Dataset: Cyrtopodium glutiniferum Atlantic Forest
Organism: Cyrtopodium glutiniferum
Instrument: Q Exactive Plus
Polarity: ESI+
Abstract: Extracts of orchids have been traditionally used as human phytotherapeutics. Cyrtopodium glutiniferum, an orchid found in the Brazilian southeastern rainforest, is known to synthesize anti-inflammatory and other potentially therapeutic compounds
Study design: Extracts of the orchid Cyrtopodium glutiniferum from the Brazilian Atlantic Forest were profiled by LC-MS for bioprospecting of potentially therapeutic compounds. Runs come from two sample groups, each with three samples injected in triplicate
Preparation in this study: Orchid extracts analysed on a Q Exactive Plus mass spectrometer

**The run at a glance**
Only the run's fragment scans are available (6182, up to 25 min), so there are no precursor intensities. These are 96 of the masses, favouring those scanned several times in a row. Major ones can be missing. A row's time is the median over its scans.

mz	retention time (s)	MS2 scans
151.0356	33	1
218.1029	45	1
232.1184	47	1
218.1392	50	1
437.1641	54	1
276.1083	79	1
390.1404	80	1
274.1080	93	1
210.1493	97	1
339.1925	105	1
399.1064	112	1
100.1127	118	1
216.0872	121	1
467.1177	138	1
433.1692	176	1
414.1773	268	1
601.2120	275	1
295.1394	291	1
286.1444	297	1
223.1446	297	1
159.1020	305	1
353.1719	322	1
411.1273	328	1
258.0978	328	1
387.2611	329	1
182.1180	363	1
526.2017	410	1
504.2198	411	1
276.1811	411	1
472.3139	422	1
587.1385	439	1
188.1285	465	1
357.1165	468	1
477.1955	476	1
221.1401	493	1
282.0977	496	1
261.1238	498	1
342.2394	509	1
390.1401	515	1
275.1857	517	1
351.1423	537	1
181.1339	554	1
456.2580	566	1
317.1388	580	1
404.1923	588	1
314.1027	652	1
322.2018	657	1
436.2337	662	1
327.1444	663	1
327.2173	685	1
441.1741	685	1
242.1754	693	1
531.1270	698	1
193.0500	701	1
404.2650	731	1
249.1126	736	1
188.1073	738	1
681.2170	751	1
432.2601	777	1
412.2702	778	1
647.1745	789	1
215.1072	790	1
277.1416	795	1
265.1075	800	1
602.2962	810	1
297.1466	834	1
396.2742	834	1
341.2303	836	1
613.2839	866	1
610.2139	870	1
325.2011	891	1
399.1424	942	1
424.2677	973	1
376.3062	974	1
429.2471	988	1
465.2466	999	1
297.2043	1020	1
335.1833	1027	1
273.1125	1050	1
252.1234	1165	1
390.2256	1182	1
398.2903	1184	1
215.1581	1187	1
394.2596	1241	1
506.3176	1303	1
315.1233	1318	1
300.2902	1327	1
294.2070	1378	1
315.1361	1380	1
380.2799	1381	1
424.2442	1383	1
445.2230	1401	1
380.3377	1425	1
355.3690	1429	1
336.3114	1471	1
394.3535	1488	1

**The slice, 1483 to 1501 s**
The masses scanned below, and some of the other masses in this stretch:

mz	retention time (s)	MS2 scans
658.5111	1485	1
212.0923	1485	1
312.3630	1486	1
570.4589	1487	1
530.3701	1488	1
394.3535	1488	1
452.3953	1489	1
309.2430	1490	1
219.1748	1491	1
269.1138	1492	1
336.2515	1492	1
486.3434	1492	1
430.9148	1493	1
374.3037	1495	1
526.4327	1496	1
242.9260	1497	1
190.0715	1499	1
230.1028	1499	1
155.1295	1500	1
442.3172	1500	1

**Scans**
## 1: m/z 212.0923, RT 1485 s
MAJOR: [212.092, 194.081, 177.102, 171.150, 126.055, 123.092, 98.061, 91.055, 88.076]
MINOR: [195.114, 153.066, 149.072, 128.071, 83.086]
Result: The ion is C10H14NO4+.
Peak formulas, by exact mass:
83.086 = C6H11+
88.076 = C4H10NO+
91.055 = C7H7+
98.061 = C5H8NO+
126.055 = C6H8NO2+ (loss of C4H6O2)
128.071 = C6H10NO2+ (loss of C4H4O2)
194.081 = C10H12NO3+ (loss of H2O)
212.092 = C10H14NO4+ (precursor)

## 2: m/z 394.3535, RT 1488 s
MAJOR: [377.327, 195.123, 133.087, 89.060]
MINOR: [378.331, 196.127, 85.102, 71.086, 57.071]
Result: C21H48NO5+; most likely C21H44O5 as [M+NH4]+. No structure assigned. Likely class: Organooxygen compounds.
Peak formulas, by exact mass:
57.071 = C4H9+
71.086 = C5H11+
85.102 = C6H13+
195.123 = C8H19O5+

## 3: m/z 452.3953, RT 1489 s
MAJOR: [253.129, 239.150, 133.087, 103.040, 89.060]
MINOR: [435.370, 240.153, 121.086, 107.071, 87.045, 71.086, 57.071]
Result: Likely CCCCCCCCCCCCCCOCCOCCOCCOCCOCCO or a close isomer (C24H50O6, [M+NH4]+). Likely class: Organooxygen compounds.
Peak formulas, by exact mass:
57.071 = C4H9+
71.086 = C5H11+
87.045 = C4H7O2+
103.040 = C4H7O3+
107.071 = C4H11O3+
121.086 = C5H13O3+
239.150 = C10H23O6+
435.370 = C24H51O6+ (loss of NH3)

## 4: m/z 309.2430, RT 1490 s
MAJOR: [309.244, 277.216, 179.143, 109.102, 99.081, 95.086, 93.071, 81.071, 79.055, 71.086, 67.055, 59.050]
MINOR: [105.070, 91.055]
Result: The ion is C19H33O3+.
Peak formulas, by exact mass:
59.050 = C3H7O+
67.055 = C5H7+
71.086 = C5H11+
79.055 = C6H7+
81.071 = C6H9+
91.055 = C7H7+
93.071 = C7H9+
95.086 = C7H11+
99.081 = C6H11O+
105.070 = C8H9+
109.102 = C8H13+
179.143 = C12H19O+
309.244 = C19H33O3+ (precursor)

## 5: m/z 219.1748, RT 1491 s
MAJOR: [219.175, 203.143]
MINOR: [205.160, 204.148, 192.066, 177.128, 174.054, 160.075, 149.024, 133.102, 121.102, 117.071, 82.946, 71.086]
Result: The ion is C15H23O+.
Peak formulas, by exact mass:
71.086 = C5H11+
117.071 = C9H9+
121.102 = C9H13+ (loss of C6H10O)
133.102 = C10H13+ (loss of C5H10O)
177.128 = C12H17O+ (loss of C3H6)
203.143 = C14H19O+ (loss of CH4)
205.160 = C14H21O+ (loss of CH2)
219.175 = C15H23O+ (precursor)

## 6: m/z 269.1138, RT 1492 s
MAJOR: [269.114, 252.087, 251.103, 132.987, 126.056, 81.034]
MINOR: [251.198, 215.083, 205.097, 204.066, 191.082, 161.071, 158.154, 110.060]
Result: The ion is C12H17N2O5+.
Peak formulas, by exact mass:
81.034 = C5H5O+
110.060 = C6H8NO+
126.056 = C6H8NO2+
161.071 = C9H9N2O+
191.082 = C10H11N2O2+ (loss of C2H6O3)
204.066 = C11H10NO3+
215.083 = C12H11N2O2+ (loss of 3 H2O)
252.087 = C12H14NO5+ (loss of NH3)
269.114 = C12H17N2O5+ (precursor)

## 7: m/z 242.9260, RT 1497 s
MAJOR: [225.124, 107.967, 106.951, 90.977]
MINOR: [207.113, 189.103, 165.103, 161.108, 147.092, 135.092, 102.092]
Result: Not annotated.

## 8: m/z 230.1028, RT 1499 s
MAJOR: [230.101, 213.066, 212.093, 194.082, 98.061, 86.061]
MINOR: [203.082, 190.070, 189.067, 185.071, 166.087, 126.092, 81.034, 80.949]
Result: Precursor loses H2O to 212.093, 2 H2O to 194.082, CH2O2 + H2O to 166.087, C5H8O4 to 98.061. Low-mass fragments fit 126.092 C7H12NO+, 98.061 C5H8NO+, 86.061 C4H8NO+, 81.034 C5H5O+.

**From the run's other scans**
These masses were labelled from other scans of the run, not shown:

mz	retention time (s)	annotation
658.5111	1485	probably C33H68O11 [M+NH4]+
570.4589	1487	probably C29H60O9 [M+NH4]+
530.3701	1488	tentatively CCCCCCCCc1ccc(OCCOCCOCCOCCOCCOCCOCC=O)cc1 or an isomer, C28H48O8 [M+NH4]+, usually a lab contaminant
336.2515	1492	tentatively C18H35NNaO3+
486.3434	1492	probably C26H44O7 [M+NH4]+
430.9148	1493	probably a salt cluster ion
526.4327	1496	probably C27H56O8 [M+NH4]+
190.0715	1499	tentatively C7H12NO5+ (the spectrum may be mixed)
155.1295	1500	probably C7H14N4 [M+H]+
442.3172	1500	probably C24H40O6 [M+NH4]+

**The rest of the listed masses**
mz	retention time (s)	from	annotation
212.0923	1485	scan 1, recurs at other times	C10H14NO4+ (perhaps background, or a peak's tail)
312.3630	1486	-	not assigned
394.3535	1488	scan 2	probably C21H44O5 [M+NH4]+
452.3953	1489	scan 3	likely CCCCCCCCCCCCCCOCCOCCOCCOCCOCCO or an isomer, C24H50O6 [M+NH4]+, usually a lab contaminant
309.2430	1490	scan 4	C19H33O3+
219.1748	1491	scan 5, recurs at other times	C15H23O+ (perhaps background, or a peak's tail)
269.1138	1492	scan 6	C12H17N2O5+
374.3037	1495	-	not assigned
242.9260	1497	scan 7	not assigned
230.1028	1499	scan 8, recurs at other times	not assigned (perhaps background, or a peak's tail)